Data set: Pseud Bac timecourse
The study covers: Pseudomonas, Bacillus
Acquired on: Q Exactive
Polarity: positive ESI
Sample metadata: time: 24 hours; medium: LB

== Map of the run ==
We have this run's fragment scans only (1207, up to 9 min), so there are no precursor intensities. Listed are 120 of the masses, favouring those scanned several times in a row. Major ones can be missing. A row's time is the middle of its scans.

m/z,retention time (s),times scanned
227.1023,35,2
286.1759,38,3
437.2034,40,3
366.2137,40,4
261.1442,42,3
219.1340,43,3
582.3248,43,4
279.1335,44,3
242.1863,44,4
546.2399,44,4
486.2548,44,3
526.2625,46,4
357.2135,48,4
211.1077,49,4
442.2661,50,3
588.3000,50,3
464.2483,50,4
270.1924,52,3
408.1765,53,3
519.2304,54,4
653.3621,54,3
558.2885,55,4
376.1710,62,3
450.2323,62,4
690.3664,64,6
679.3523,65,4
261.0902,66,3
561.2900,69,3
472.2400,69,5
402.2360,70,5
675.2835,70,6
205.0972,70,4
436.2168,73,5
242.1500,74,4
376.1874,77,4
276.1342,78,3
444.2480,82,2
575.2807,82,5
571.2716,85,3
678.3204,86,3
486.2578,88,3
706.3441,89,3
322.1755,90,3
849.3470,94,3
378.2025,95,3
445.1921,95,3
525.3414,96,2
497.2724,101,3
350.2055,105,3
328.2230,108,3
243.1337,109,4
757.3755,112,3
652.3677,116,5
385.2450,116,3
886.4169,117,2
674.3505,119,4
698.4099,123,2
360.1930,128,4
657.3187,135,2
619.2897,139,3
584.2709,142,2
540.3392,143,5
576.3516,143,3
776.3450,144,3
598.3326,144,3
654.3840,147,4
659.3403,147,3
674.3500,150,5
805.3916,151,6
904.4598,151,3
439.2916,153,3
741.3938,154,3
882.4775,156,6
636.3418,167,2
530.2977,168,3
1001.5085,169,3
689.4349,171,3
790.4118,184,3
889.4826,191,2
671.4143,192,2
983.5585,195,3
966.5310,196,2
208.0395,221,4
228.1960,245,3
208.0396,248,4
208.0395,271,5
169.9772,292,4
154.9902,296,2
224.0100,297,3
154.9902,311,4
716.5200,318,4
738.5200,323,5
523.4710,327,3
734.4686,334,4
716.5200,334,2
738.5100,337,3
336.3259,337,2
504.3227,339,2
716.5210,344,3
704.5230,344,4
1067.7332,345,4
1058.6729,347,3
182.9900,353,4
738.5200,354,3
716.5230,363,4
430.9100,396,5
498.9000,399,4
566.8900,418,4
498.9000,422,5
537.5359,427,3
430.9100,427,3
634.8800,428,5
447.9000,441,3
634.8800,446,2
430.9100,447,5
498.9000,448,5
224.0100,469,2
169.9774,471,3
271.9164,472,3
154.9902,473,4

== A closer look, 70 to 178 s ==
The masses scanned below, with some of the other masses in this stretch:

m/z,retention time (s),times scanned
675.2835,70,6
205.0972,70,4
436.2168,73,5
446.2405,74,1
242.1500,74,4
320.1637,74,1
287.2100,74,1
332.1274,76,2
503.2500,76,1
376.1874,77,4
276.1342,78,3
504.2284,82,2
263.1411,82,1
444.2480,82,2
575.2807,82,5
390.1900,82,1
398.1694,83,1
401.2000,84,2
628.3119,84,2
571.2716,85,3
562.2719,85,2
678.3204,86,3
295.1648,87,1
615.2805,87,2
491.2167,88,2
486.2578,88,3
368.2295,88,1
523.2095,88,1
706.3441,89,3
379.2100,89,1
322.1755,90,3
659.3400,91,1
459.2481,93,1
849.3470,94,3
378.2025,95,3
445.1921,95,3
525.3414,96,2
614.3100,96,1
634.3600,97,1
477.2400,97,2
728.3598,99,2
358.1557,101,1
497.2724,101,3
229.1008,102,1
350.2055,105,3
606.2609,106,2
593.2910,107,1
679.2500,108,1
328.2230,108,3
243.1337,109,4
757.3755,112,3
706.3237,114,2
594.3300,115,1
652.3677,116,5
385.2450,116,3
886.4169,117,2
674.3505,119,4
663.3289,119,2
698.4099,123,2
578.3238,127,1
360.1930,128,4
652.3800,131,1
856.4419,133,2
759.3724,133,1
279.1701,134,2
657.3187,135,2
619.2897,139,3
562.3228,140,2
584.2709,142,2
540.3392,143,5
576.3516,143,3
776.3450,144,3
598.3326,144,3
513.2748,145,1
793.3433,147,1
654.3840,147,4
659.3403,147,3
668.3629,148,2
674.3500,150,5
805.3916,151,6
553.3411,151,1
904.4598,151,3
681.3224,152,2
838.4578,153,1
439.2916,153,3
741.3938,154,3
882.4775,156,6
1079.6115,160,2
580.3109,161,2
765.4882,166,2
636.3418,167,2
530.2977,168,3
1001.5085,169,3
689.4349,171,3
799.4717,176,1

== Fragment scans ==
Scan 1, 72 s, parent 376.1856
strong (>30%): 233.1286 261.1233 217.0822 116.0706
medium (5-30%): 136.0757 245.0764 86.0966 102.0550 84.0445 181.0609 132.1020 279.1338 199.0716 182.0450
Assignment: Tentatively Pro-Tyr-Pro, O=C(NC(Cc1ccc(O)cc1)C(=O)N1CCCC1C(=O)O)C1CCCN1 or a related isomer (C19H25N3O5, [M+H]+). This scan alone may not settle the call. (p = 0.54)

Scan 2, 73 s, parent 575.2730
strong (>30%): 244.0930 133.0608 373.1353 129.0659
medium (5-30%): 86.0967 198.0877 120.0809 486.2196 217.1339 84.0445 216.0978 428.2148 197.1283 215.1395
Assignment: Small ions: 129.0659 C5H9N2O2+, 120.0809 C8H10N+, 86.0967 C5H12N+, 84.0445 C4H6NO+.

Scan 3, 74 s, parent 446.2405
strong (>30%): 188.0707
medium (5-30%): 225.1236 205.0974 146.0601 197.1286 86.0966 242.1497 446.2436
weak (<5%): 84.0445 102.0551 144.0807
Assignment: Assigned ions: 225.1236 C11H17N2O3+, 205.0974 C11H13N2O2+, 197.1286 C10H17N2O2+, 188.0707 C11H10NO2+, 146.0601 C9H8NO+, 86.0966 C5H12N+. Ion C22H32N5O5+, likely [M+H]+ of C22H31N5O5; structure open. (p = 1.00).
Candidates for C22H31N5O5 [M+H]+, with the chance of each:
CC(C)CC(NC(=O)C(N)CCC(N)=O)C(=O)NC(Cc1c[nH]c2ccccc12)C(=O)O 25%
CCC(C)C(NC(=O)C(N)CCC(N)=O)C(=O)NC(Cc1c[nH]c2ccccc12)C(=O)O 6%
CC(C)CC(N)C(=O)NC(CCC(N)=O)C(=O)NC(Cc1c[nH]c2ccccc12)C(=O)O 5%
something else 64%

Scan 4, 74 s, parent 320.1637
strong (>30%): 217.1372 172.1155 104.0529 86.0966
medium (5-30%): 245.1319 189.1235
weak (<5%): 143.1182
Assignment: Peaks explained: 217.1372 C10H21N2OS+, 172.1155 C9H18NS+, 104.0529 C4H10NS+. Tentatively Met-Leu-Gly, CSCCC(N)C(=O)NC(CC(C)C)C(=O)NCC(=O)O or a related isomer (C13H25N3O4S, [M+H]+). (p = 0.51).
Candidates for C13H25N3O4S [M+H]+, with the chance of each:
Met-Leu-Gly, CSCCC(N)C(=O)NC(CC(C)C)C(=O)NCC(=O)O 19%
Met-Ile-Gly, CCC(C)C(NC(=O)C(N)CCSC)C(=O)NCC(=O)O 11%
something else 70%

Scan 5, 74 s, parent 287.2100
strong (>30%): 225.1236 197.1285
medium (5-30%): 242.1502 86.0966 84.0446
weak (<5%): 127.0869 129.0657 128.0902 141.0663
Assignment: Small ions: 86.0966 C5H12N+, 84.0446 C4H6NO+.

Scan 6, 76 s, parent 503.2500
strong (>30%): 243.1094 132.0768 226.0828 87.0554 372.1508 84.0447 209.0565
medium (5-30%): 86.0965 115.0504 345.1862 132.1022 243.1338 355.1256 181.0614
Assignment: Tentative formulas, best first: C25H35N4O7+ 0.53. The first would be C25H34N4O7 as [M+H]+. If C25H35N4O7+: assigned product ions: 243.1094 C9H15N4O4+, 226.0828 C9H12N3O4+, 209.0565 C9H9N2O4+, 132.0768 C4H10N3O2+, 87.0554 C3H7N2O+, 84.0447 C4H6NO+.

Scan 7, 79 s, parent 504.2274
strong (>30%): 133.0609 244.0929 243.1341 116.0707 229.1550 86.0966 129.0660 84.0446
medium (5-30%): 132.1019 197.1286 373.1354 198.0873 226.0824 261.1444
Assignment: Tentative formulas, best first: C24H34N5O5S+ 0.56. If C24H34N5O5S+: fragments: 244.0929 C9H14N3O5+, 133.0609 C4H9N2O3+.

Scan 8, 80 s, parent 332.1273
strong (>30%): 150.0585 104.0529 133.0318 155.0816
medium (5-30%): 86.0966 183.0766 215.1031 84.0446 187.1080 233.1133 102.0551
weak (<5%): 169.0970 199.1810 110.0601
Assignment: Fragment formulas: 183.0766 C8H11N2O3+, 155.0816 C7H11N2O2+, 150.0585 C5H12NO2S+, 133.0318 C5H9O2S+, 104.0529 C4H10NS+, 86.0966 C5H12N+. Tentatively Glu-Ala-Met, CSCCC(NC(=O)C(C)NC(=O)C(N)CCC(=O)O)C(=O)O or a related isomer (C13H23N3O6S, [M+H-H2O]+). (p = 0.50).
Candidates, with the chance of each:
Glu-Ala-Met, CSCCC(NC(=O)C(C)NC(=O)C(N)CCC(=O)O)C(=O)O as [M+H-H2O]+ 29%
CSCCC(NC(=O)C(C)NC(=O)C1CCC(=O)N1)C(=O)O as [M+H]+ (in silico) 10%
something else 61%

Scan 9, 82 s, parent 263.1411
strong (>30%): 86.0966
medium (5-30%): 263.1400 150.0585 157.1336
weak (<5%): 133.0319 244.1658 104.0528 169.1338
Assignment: Small ions: 157.1336 C8H17N2O+, 86.0966 C5H12N+.

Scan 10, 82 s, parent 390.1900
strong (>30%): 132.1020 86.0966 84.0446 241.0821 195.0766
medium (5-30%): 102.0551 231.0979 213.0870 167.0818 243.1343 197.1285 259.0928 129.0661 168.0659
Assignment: Small ions: 167.0818 C8H11N2O2+, 132.1020 C6H14NO2+, 102.0551 C4H8NO2+, 86.0966 C5H12N+, 84.0446 C4H6NO+.

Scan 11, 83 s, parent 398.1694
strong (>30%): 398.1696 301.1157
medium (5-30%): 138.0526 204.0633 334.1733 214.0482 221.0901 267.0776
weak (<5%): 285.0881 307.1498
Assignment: Tentatively Pro-Tyr-Pro, O=C(NC(Cc1ccc(O)cc1)C(=O)N1CCCC1C(=O)O)C1CCCN1 or a related isomer (C19H25N3O5, [M+Na]+). Another ion of the same compound would help confirm this. (p = 0.65)

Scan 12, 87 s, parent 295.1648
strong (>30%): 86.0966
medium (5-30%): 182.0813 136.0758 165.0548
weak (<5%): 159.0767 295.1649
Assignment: Peaks explained: 182.0813 C9H12NO3+, 165.0548 C9H9O3+, 159.0767 C6H11N2O3+, 136.0758 C8H10NO+, 86.0966 C5H12N+. Tentatively H-Leu-Tyr-OH, CC(C)CC(N)C(=O)NC(Cc1ccc(O)cc1)C(=O)O or a related isomer (C15H22N2O4, [M+H]+). (p = 0.65)

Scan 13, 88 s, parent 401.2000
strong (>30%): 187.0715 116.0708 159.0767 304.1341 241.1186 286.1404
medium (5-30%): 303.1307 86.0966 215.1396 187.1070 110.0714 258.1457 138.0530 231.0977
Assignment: Small ions: 159.0767 C6H11N2O3+, 116.0708 C5H10NO2+, 110.0714 C5H8N3+, 86.0966 C5H12N+.

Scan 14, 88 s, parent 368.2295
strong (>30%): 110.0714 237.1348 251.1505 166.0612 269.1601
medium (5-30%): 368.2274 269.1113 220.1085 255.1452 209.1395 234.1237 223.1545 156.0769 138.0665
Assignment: Peaks explained: 237.1348 C11H17N4O2+, 110.0714 C5H8N3+. Tentatively CC(C)CC(NC(=O)C(Cc1cnc[nH]1)NC(=O)C(N)C(C)C)C(=O)O or a related isomer (C17H29N5O4, [M+H]+). (p = 0.52).
Candidates for C17H29N5O4 [M+H]+, with the chance of each:
CCC(C)C(NC(=O)C(Cc1cnc[nH]1)NC(=O)C(N)C(C)C)C(=O)O 12%
CC(C)CC(NC(=O)C(Cc1cnc[nH]1)NC(=O)C(N)C(C)C)C(=O)O 12%
something else 76%

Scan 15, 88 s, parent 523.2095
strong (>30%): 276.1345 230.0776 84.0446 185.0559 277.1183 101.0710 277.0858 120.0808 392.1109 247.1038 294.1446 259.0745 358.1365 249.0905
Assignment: Small ions: 120.0808 C8H10N+, 101.0710 C4H9N2O+, 84.0446 C4H6NO+.

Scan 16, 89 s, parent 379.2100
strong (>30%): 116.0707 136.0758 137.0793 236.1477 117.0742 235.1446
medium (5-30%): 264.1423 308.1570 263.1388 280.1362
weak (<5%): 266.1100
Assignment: Small ions: 136.0758 C8H10NO+, 116.0707 C5H10NO2+.

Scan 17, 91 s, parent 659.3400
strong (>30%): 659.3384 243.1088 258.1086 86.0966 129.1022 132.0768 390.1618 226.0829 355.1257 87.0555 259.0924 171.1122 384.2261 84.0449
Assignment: Tentative formulas, best first: C32H47N6O9+ 0.22. Small ions: 129.1022 C6H13N2O+, 87.0555 C3H7N2O+, 86.0966 C5H12N+, 84.0449 C4H6NO+.

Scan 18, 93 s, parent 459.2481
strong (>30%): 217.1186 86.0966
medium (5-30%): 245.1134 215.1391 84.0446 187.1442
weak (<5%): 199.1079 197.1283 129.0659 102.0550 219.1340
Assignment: Tentative formulas, best first: C25H35N2O6+ 0.25. Small ions: 86.0966 C5H12N+, 84.0446 C4H6NO+.

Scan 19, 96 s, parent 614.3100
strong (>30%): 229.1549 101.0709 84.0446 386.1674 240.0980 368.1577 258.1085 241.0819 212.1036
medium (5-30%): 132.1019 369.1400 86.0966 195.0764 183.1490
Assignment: Small ions: 132.1019 C6H14NO2+, 101.0709 C4H9N2O+, 86.0966 C5H12N+, 84.0446 C4H6NO+.

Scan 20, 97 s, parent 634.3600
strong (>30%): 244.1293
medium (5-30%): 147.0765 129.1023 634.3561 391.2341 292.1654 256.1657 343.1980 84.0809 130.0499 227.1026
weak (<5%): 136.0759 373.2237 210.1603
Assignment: Tentative formulas, best first: C35H48N5O6+ 0.13. Small ions: 147.0765 C5H11N2O3+, 130.0499 C5H8NO3+, 129.1023 C6H13N2O+, 84.0809 C5H10N+.

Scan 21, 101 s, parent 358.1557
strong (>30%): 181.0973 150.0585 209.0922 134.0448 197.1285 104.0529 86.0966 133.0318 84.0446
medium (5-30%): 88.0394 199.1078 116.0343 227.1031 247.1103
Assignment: Small ions: 116.0343 C4H6NO3+, 88.0394 C3H6NO2+, 86.0966 C5H12N+, 84.0446 C4H6NO+.

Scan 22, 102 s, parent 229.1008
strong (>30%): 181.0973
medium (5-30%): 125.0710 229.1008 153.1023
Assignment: Fragments: 181.0973 C9H13N2O2+, 125.0710 C6H9N2O+. Tentatively cyclo(methionylpropyl), CSCCC1NC(=O)C2CCCN2C1=O or a related isomer (C10H16N2O2S, [M+H]+). (p = 0.59)

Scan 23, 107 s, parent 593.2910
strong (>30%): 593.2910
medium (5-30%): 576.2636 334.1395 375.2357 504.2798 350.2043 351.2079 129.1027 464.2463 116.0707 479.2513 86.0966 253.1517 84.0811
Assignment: Ion C25H42N6NaO9+, likely [M+Na]+ of C25H42N6O9; structure open. This scan alone may not settle the call. (p = 0.91)

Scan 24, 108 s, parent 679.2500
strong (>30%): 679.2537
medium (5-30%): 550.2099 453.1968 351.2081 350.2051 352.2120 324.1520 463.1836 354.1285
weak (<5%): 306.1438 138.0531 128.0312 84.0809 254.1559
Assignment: Small ions: 84.0809 C5H10N+.

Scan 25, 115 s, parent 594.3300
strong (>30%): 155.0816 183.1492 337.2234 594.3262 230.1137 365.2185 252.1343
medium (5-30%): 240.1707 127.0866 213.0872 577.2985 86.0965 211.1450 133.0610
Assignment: Small ions: 155.0816 C7H11N2O2+, 127.0866 C6H11N2O+, 86.0965 C5H12N+.

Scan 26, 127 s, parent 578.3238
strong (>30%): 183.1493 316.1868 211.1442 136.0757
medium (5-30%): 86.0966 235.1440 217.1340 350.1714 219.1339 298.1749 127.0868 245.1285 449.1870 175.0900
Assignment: Small ions: 136.0757 C8H10NO+, 127.0868 C6H11N2O+, 86.0966 C5H12N+.

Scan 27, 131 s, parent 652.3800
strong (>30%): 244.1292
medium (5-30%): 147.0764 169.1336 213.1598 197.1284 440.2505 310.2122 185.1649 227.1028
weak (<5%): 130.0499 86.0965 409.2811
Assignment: Tentative formulas, best first: C33H54N3O10+ 0.53. If C33H54N3O10+: fragment formulas: 244.1292 C10H18N3O4+, 147.0764 C5H11N2O3+.

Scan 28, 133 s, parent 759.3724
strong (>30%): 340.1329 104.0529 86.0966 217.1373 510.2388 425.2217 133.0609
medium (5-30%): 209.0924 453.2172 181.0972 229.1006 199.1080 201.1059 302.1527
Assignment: Assigned product ions: 217.1373 C10H21N2OS+, 133.0609 C4H9N2O3+, 104.0529 C4H10NS+, 86.0966 C5H12N+. Tentative composition C32H55N8O11S+. (p = 0.64).
Candidates for C32H54N8O11S [M+H]+, with the chance of each:
CSCCC(NC(=O)C1CCCN1C(=O)C(N)CCC(=O)O)C(=O)NC(CC(C)C)C(=O)NCC(=O)NC(C(=O)NC(CC(N)=O)C(=O)O)C(C)C (in silico) 16%
something else 84%

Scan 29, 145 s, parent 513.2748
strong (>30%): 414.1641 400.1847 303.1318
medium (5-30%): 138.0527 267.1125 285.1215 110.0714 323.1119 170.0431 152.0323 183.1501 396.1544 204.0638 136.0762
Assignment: Small ions: 136.0762 C8H10NO+, 110.0714 C5H8N3+.

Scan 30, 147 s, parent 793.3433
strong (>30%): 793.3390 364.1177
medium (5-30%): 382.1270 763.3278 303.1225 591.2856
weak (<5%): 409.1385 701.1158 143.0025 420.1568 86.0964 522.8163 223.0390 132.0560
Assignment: Small ions: 132.0560 C7H6N3+, 86.0964 C5H12N+.

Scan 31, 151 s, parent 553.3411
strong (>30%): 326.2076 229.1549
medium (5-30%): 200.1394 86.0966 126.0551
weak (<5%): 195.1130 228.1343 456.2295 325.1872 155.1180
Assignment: Small ions: 126.0551 C6H8NO2+, 86.0966 C5H12N+.

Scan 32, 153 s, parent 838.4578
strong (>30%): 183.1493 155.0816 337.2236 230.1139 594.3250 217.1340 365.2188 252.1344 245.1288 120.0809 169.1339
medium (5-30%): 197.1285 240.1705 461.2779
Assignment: Small ions: 169.1339 C9H17N2O+, 155.0816 C7H11N2O2+, 120.0809 C8H10N+.

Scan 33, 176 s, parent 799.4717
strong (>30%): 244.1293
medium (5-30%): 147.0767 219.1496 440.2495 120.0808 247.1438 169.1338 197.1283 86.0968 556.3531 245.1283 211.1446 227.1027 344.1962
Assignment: Ion C40H63N8O9+, likely [M+H]+ of C40H62N8O9; structure open. This scan alone may not settle the call. (p = 0.80)

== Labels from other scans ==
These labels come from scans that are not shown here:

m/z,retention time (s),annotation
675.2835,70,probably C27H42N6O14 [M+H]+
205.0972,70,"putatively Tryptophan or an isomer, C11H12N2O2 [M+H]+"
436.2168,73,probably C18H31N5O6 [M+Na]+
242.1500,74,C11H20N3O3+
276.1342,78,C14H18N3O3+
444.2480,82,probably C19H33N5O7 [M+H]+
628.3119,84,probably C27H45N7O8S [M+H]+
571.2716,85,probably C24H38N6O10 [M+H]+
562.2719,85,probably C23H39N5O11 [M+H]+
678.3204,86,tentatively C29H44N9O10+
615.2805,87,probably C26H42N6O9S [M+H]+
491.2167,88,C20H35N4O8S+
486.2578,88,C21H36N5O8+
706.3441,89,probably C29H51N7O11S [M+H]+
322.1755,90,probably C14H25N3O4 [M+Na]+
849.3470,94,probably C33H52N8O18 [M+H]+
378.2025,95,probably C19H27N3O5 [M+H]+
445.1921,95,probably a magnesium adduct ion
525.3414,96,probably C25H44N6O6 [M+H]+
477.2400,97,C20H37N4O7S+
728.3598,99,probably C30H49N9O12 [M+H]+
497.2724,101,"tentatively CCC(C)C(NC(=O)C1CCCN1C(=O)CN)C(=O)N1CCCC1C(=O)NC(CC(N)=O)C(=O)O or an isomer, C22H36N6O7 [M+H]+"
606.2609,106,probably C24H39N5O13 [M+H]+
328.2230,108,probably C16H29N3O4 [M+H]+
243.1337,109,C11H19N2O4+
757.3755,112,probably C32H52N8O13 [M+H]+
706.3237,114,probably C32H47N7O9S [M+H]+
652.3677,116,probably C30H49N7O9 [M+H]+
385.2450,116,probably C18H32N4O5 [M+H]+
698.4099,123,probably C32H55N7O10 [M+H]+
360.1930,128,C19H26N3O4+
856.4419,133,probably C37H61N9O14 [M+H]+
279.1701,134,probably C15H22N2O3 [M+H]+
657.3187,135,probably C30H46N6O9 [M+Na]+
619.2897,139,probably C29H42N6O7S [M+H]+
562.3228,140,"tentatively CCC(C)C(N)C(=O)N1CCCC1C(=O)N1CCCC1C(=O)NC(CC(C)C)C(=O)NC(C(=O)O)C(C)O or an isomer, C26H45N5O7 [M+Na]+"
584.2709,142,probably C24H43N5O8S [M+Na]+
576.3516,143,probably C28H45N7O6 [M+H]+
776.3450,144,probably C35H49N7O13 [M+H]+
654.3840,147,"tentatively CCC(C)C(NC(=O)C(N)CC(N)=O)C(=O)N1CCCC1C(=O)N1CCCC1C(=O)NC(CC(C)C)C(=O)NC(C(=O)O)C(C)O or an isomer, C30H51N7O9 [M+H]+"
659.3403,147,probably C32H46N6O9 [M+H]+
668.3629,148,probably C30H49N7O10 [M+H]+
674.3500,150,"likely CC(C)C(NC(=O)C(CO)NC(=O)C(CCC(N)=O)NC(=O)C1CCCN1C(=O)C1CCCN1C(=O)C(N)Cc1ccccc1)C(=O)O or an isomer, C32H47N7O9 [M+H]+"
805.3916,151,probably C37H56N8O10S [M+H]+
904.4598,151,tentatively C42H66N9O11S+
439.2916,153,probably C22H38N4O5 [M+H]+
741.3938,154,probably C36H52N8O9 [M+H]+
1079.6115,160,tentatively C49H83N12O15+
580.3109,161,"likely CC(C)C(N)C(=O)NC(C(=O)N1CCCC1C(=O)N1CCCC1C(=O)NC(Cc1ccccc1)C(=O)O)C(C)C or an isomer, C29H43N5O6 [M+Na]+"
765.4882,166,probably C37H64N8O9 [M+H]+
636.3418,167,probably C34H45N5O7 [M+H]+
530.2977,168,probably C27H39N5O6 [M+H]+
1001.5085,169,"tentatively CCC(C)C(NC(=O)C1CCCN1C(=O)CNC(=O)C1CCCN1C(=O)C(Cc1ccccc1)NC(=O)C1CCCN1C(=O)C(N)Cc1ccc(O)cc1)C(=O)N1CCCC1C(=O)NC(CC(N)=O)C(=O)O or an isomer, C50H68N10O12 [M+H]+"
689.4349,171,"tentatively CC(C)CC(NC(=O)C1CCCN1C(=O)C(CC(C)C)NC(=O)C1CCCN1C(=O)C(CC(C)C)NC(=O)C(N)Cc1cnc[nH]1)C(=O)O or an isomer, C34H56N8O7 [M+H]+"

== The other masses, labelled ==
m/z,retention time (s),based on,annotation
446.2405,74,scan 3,probably C22H31N5O5 [M+H]+
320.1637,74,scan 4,"tentatively Met-Leu-Gly or an isomer, C13H25N3O4S [M+H]+"
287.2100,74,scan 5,unassigned
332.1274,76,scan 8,"tentatively Glu-Ala-Met or an isomer, C13H23N3O6S [M+H-H2O]+"
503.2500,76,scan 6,unassigned
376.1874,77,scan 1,"tentatively Pro-Tyr-Pro or an isomer, C19H25N3O5 [M+H]+"
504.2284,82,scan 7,unassigned
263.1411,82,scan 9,unassigned
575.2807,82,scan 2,unassigned
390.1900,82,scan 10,unassigned
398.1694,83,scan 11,"tentatively Pro-Tyr-Pro or an isomer, C19H25N3O5 [M+Na]+"
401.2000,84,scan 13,unassigned
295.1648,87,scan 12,"tentatively H-Leu-Tyr-OH or an isomer, C15H22N2O4 [M+H]+"
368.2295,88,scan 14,"tentatively CC(C)CC(NC(=O)C(Cc1cnc[nH]1)NC(=O)C(N)C(C)C)C(=O)O or an isomer, C17H29N5O4 [M+H]+"
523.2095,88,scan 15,unassigned
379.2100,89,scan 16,unassigned
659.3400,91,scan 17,unassigned
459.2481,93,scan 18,unassigned
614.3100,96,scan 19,unassigned
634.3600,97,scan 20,unassigned
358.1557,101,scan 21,unassigned
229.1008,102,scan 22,"tentatively cyclo(methionylpropyl) or an isomer, C10H16N2O2S [M+H]+"
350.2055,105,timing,probably [M+Na]+ of the molecule that gives 328.2230 (C16H29N3O4)
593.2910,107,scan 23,probably C25H42N6O9 [M+Na]+
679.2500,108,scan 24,unassigned
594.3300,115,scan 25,unassigned
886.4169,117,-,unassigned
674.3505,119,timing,probably [M+Na]+ of the molecule that gives 652.3677 (C30H49N7O9)
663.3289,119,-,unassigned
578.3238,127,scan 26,unassigned
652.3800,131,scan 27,unassigned
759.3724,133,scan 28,tentatively C32H55N8O11S+
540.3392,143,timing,probably [M+H]+ of the molecule that gives 562.3228 (C26H45N5O7)
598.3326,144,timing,probably [M+Na]+ of the molecule that gives 576.3516 (C28H45N7O6)
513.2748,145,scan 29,unassigned
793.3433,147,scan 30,unassigned
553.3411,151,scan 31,unassigned
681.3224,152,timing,probably [M+Na]+ of the molecule that gives 659.3403 (C32H46N6O9)
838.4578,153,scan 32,unassigned
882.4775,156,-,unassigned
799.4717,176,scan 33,probably C40H62N8O9 [M+H]+

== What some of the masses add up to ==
- At 108 s, 2 masses probably come from one molecule, C16H29N3O4: 328.2230 [M+H]+ and 350.2055 [M+Na]+.
- At 116 s, 2 masses probably come from one molecule, C30H49N7O9: 652.3677 [M+H]+ and 674.3505 [M+Na]+.
- At 140 s, 2 masses probably come from one molecule, tentatively CCC(C)C(N)C(=O)N1CCCC1C(=O)N1CCCC1C(=O)NC(CC(C)C)C(=O)NC(C(=O)O)C(C)O or an isomer (C26H45N5O7): 562.3228 [M+Na]+ and 540.3392 [M+H]+.
- At 143 s, 2 masses probably come from one molecule, C28H45N7O6: 576.3516 [M+H]+ and 598.3326 [M+Na]+.
- At 147 s, 2 masses probably come from one molecule, C32H46N6O9: 659.3403 [M+H]+ and 681.3224 [M+Na]+.